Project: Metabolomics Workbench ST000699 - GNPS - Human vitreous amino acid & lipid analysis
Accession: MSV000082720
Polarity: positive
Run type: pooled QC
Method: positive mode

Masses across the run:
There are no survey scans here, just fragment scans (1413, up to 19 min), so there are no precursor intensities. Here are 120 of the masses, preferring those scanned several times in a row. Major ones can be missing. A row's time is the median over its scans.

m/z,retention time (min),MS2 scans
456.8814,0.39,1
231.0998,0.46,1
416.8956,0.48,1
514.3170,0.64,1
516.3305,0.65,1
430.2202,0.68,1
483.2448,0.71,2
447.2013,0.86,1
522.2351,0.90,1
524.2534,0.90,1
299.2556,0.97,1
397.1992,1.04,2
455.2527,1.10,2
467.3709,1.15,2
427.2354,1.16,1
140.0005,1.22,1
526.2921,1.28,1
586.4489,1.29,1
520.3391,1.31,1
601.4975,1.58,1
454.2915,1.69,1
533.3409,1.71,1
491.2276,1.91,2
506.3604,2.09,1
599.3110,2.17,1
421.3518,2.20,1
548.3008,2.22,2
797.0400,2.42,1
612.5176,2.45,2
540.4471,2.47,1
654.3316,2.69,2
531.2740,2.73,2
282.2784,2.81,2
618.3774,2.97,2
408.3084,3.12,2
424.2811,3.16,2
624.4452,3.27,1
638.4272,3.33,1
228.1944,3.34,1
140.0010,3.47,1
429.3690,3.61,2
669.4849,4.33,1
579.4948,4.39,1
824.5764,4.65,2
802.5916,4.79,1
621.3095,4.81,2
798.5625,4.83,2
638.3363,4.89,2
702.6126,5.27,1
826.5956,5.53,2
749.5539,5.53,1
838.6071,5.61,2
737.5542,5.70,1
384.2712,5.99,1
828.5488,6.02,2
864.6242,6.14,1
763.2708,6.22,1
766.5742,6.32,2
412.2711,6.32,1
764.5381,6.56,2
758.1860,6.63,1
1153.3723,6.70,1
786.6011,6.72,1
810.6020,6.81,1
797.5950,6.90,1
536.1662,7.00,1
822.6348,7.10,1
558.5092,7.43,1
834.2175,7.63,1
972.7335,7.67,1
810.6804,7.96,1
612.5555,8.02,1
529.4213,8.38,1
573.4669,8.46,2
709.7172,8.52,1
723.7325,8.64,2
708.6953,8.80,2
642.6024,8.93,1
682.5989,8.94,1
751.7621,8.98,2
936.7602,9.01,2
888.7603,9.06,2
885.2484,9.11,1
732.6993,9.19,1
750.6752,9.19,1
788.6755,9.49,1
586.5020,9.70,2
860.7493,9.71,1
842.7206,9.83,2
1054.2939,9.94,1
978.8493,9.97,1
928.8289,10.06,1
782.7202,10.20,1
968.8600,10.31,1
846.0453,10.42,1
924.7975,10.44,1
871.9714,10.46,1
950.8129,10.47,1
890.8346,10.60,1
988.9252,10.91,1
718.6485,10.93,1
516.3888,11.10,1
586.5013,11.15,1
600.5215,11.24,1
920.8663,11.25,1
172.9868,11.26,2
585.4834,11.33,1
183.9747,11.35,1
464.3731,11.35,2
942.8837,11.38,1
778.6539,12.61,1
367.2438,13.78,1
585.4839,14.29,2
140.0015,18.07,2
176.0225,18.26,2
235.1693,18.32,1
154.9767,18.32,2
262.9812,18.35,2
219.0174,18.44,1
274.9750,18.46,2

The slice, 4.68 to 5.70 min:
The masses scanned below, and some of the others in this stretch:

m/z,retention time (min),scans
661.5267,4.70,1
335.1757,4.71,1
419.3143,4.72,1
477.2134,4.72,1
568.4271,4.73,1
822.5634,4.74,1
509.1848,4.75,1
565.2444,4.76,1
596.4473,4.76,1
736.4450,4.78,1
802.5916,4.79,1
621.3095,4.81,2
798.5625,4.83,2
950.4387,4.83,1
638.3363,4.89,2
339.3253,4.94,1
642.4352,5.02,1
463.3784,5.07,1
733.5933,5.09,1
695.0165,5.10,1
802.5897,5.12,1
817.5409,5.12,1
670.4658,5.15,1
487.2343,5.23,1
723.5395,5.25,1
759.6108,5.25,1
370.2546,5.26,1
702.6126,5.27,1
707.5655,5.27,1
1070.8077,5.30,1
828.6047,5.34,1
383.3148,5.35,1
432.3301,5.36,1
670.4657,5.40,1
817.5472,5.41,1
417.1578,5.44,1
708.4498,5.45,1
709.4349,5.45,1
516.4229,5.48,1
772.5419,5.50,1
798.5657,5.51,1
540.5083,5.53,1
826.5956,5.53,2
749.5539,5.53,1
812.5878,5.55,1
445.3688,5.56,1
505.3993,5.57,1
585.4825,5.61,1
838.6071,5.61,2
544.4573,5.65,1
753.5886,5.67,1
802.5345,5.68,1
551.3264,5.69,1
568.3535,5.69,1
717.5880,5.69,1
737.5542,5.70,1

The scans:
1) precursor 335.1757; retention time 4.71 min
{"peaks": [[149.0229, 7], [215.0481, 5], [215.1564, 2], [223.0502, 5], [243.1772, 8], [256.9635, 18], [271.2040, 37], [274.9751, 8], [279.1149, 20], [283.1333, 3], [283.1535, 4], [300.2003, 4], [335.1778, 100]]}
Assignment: Ion formula probably C19H28O3P+. Possibly formed in the source.

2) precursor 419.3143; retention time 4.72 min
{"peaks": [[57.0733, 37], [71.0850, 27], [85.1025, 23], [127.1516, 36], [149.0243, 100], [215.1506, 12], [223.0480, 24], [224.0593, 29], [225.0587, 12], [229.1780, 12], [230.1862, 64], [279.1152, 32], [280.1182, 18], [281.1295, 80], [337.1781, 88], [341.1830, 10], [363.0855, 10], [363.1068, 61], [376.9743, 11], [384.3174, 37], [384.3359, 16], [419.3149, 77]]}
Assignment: Ion C26H43O4+, likely [M+H]+ of C26H42O4; structure open.

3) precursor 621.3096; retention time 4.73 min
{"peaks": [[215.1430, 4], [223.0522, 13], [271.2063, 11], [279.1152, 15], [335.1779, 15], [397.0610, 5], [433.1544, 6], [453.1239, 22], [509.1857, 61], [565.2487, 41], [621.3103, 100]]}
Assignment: Ion C33H51O7P2+, likely [M+H]+ of C33H50O7P2; structure open. Class: Benzene and substituted derivatives.
Peak assignments: 215.1430 C15H19O+ | 223.0522 C11H12O3P+ | 271.2063 C19H27O+ | 397.0610 C17H19O7P2+ | 433.1544 C19H31O7P2+ | 453.1239 C21H27O7P2+ | 509.1857 C25H35O7P2+ | 565.2487 C29H43O7P2+ loss of C4H8 | 621.3103 C33H51O7P2+ precursor

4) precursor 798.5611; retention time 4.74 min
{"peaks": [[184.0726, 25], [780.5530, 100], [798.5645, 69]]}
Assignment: Ion C44H81NO9P+, likely [M+H]+ of C44H80NO9P; structure open. Class: Glycerophospholipids.
Peak assignments: 184.0726 C5H15NO4P+ | 780.5530 C44H79NO8P+ loss of H2O | 798.5645 C44H81NO9P+ precursor

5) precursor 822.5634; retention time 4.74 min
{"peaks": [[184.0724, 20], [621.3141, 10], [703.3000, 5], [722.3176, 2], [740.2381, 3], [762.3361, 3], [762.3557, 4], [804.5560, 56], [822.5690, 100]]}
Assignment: Ion C46H81NO9P+, likely [M+H]+ of C46H80NO9P; structure open. Class: Glycerophospholipids. This scan alone may not settle the call.
Peak assignments: 184.0724 C5H15NO4P+ | 804.5560 C46H79NO8P+ loss of H2O | 822.5690 C46H81NO9P+ precursor

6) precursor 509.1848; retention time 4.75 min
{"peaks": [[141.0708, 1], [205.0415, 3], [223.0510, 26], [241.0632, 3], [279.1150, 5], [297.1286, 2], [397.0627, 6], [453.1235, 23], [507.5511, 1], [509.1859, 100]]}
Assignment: Likely metal adduct ion.

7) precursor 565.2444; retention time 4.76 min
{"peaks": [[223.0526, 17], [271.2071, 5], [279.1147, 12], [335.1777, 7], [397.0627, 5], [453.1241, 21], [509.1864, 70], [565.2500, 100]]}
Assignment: Ion formula probably C29H43O7P2+.
Peak assignments: 223.0526 C11H12O3P+ | 271.2071 C19H27O+ | 279.1147 C15H20O3P+ | 397.0627 C17H19O7P2+ | 453.1241 C21H27O7P2+ | 509.1864 C25H35O7P2+ loss of C4H8 | 565.2500 C29H43O7P2+ precursor

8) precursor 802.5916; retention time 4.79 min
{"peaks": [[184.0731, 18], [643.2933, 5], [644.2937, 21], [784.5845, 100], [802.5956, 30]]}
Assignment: Ion C44H85NO9P+, likely [M+H]+ of C44H84NO9P; structure open. Class: Glycerophospholipids.
Peak assignments: 184.0731 C5H15NO4P+ | 784.5845 C44H83NO8P+ loss of H2O | 802.5956 C44H85NO9P+ precursor

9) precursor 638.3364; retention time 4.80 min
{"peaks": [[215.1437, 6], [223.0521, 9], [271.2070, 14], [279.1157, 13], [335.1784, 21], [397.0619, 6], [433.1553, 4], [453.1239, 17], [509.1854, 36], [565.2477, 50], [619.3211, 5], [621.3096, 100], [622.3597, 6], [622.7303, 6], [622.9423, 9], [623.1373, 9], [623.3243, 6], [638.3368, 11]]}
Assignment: Comes out with scan 3, and the two masses fit one molecule, C33H50O7P2, as [M+H]+ there and [M+NH4]+ here. So this ion is probably C33H54NO7P2+.
Peak assignments: 215.1437 C15H19O+ | 223.0521 C11H12O3P+ | 271.2070 C19H27O+ | 397.0619 C17H19O7P2+ | 433.1553 C19H31O7P2+ | 453.1239 C21H27O7P2+ | 509.1854 C25H35O7P2+ | 565.2477 C29H43O7P2+ loss of C4H11N | 621.3096 C33H51O7P2+ loss of NH3 | 638.3368 C33H54NO7P2+ precursor
Ranked candidates for C33H50O7P2 [M+NH4]+: CC(C)(C)c1ccc(OP2OCC3(CO2)COP(=O)(Oc2ccc(C(C)(C)C)cc2C(C)(C)C)OC3)c(C(C)(C)C)c1: 30% | other: 70%

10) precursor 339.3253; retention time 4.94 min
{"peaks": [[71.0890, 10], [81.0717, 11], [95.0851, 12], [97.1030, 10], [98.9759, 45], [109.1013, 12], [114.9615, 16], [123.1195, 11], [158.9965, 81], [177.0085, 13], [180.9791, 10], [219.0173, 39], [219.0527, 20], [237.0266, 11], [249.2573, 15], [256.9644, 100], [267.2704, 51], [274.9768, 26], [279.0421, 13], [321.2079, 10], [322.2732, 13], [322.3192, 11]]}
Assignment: Ion formula probably C22H43O2+. This ion alone may not settle the call.

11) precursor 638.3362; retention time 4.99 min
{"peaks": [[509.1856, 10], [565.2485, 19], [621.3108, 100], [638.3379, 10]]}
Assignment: This mass peaks at the same time as that of scan 3, and the two masses fit one molecule, C33H50O7P2, as [M+H]+ there and [M+NH4]+ here. The ion is then C33H54NO7P2+.
Peak assignments: 509.1856 C25H35O7P2+ | 565.2485 C29H43O7P2+ loss of C4H11N | 621.3108 C33H51O7P2+ loss of NH3 | 638.3379 C33H54NO7P2+ precursor
Ranked candidates for C33H50O7P2 [M+NH4]+: CC(C)(C)c1ccc(OP2OCC3(CO2)COP(=O)(Oc2ccc(C(C)(C)C)cc2C(C)(C)C)OC3)c(C(C)(C)C)c1: 29% | other: 71%

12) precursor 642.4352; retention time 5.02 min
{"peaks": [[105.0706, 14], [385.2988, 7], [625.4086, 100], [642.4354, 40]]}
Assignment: Ion formula probably C38H60NO7+.
Peak assignments: 105.0706 C8H9+ | 625.4086 C38H57O7+ loss of NH3 | 642.4354 C38H60NO7+ precursor
Ranked candidates for C38H56O7 [M+NH4]+: CCCCCCCCCCCCCCCC(=O)OCC(O)C1OC(c2ccc(C)cc2)OC2COC(c3ccc(C)cc3)OC21 (in silico): 10% | other: 90%

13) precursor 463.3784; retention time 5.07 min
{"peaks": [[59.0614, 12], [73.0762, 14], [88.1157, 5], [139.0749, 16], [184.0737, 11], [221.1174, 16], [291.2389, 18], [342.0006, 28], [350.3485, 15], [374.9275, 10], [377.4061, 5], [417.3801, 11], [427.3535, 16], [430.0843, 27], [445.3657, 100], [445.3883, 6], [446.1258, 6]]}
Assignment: Ion formula probably C29H51O4+.

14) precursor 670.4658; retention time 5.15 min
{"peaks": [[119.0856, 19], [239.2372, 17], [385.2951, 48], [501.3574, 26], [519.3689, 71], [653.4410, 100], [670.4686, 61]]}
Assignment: Ion formula probably C40H64NO7+.
Peak assignments: 119.0856 C9H11+ | 239.2372 C16H31O+ | 385.2951 C22H41O5+ | 501.3574 C31H49O5+ | 519.3689 C31H51O6+ | 653.4410 C40H61O7+ loss of NH3 | 670.4686 C40H64NO7+ precursor

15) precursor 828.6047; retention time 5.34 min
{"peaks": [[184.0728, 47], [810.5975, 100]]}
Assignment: A weak lead: PC 38:3;O, C46H86NO9P, [M+H]+. This scan alone may not settle the call.
Peak assignments: 184.0728 C5H15NO4P+ | 810.5975 C46H85NO8P+ loss of H2O

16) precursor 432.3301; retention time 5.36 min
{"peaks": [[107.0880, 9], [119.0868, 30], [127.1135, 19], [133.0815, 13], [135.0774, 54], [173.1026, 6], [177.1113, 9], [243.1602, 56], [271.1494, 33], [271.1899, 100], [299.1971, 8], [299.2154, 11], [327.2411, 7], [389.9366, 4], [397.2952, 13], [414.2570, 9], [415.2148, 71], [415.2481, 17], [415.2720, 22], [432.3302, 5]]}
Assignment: Mass differences fit H2O + NH3 to 397.2952. Low-mass fragments fit 173.1026 C6H13N4O2+, 119.0868 C9H11+.

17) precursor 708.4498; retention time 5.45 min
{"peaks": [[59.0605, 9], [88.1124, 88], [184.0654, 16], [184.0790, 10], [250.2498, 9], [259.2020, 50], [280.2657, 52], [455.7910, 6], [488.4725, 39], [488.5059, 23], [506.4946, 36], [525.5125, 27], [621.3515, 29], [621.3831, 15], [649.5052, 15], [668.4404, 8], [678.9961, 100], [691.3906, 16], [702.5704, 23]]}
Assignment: Low-mass fragments fit 88.1124 C5H14N+, 59.0605 C2H7N2+.

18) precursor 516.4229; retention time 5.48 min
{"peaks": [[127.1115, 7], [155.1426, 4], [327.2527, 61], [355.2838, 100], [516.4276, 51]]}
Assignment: Ion C29H58NO6+, likely [M+NH4]+ of C29H54O6; structure open. Class: Glycerolipids.
Peak assignments: 127.1115 C8H15O+ | 155.1426 C10H19O+ | 327.2527 C19H35O4+ | 355.2838 C21H39O4+ | 516.4276 C29H58NO6+ precursor

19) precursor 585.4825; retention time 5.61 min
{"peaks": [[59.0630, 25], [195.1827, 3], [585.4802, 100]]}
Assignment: Ion formula C33H65N2O6+; adduct and structure open. This ion alone may not settle the call.

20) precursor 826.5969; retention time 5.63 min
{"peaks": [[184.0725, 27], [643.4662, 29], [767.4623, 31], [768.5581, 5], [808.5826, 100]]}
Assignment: Probably PC 38:4;O, C46H84NO9P, as [M+H]+. This ion alone may not settle the call.
Peak assignments: 184.0725 C5H15NO4P+ | 768.5581 C43H79NO8P+ loss of C3H6O | 808.5826 C46H83NO8P+ loss of H2O

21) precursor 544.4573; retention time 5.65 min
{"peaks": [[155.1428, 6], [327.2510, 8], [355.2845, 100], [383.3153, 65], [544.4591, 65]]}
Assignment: Ion C31H62NO6+, likely [M+NH4]+ of C31H58O6; structure open. Class: Glycerolipids.
Peak assignments: 155.1428 C10H19O+ | 327.2510 C19H35O4+ | 355.2845 C21H39O4+ | 383.3153 C23H43O4+ | 544.4591 C31H62NO6+ precursor

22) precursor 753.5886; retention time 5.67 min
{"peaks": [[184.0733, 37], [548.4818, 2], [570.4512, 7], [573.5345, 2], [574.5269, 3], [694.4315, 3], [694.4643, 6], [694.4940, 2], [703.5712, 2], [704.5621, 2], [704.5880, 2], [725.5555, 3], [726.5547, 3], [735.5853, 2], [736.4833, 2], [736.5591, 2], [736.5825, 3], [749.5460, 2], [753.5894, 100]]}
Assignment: Ion C43H82N2O6P+, likely [M+H]+ of C43H81N2O6P; structure open. Class: Sphingolipids.
Peak assignments: 184.0733 C5H15NO4P+ | 548.4818 C31H67NO4P+ | 703.5712 C39H80N2O6P+ loss of C4H2 | 725.5555 C41H78N2O6P+ loss of C2H4 | 735.5853 C43H80N2O5P+ loss of H2O | 753.5894 C43H82N2O6P+ precursor

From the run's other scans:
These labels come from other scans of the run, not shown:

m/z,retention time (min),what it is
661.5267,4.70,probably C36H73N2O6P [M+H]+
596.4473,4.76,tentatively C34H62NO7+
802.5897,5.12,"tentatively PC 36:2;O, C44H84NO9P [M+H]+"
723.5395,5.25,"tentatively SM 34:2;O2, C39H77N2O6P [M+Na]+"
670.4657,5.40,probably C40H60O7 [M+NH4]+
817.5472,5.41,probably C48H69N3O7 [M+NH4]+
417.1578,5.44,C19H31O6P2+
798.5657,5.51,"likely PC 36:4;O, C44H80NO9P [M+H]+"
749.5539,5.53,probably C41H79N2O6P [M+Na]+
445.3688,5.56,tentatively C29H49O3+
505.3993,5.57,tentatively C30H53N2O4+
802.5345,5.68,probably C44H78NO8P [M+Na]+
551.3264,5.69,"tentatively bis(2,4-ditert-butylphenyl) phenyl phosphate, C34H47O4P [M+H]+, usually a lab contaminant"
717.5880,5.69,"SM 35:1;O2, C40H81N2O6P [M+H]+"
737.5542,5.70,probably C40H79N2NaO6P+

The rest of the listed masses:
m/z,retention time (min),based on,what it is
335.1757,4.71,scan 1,tentatively C19H28O3P+
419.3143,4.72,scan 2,probably C26H42O4 [M+H]+
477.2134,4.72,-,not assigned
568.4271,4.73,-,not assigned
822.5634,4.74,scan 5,probably C46H80NO9P [M+H]+
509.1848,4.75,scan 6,probably a metal adduct ion
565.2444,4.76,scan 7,tentatively C29H43O7P2+
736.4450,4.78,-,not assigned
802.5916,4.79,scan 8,probably C44H84NO9P [M+H]+
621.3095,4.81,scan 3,probably C33H50O7P2 [M+H]+
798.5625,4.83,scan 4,probably C44H80NO9P [M+H]+
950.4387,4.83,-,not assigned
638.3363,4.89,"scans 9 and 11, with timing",probably [M+NH4]+ of the molecule that gives 621.3095 (C33H50O7P2)
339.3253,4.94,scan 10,tentatively C22H43O2+
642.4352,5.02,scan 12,tentatively C38H60NO7+
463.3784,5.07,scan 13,tentatively C29H51O4+
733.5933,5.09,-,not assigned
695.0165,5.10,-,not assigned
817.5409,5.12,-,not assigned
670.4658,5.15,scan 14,tentatively C40H64NO7+
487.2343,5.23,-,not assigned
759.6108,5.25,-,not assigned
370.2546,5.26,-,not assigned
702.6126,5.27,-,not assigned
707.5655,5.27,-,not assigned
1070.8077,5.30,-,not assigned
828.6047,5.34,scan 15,"tentatively PC 38:3;O, C46H86NO9P [M+H]+"
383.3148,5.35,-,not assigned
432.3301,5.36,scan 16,not assigned
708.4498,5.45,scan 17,not assigned
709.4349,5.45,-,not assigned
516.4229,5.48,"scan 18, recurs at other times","probably C29H54O6 [M+NH4]+ (perhaps background, or a peak's tail)"
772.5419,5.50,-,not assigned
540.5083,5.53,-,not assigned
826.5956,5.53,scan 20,"likely PC 38:4;O, C46H84NO9P [M+H]+"
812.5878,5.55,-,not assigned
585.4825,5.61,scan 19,probably C33H65N2O6+
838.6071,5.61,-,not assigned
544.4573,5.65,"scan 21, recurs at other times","probably C31H58O6 [M+NH4]+ (perhaps background, or a peak's tail)"
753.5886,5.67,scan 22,probably C43H81N2O6P [M+H]+
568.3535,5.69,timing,"probably [M+NH4]+ of the molecule that gives 551.3264 (tentatively bis(2,4-ditert-butylphenyl) phenyl phosphate), usually a lab contaminant"

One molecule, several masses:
- At 4.81 min, 2 masses probably come from one molecule, C33H50O7P2: 621.3095 [M+H]+ and 638.3363 [M+NH4]+.
- At 5.69 min, 2 masses probably come from one molecule, tentatively bis(2,4-ditert-butylphenyl) phenyl phosphate (C34H47O4P), usually a lab contaminant: 551.3264 [M+H]+ and 568.3535 [M+NH4]+.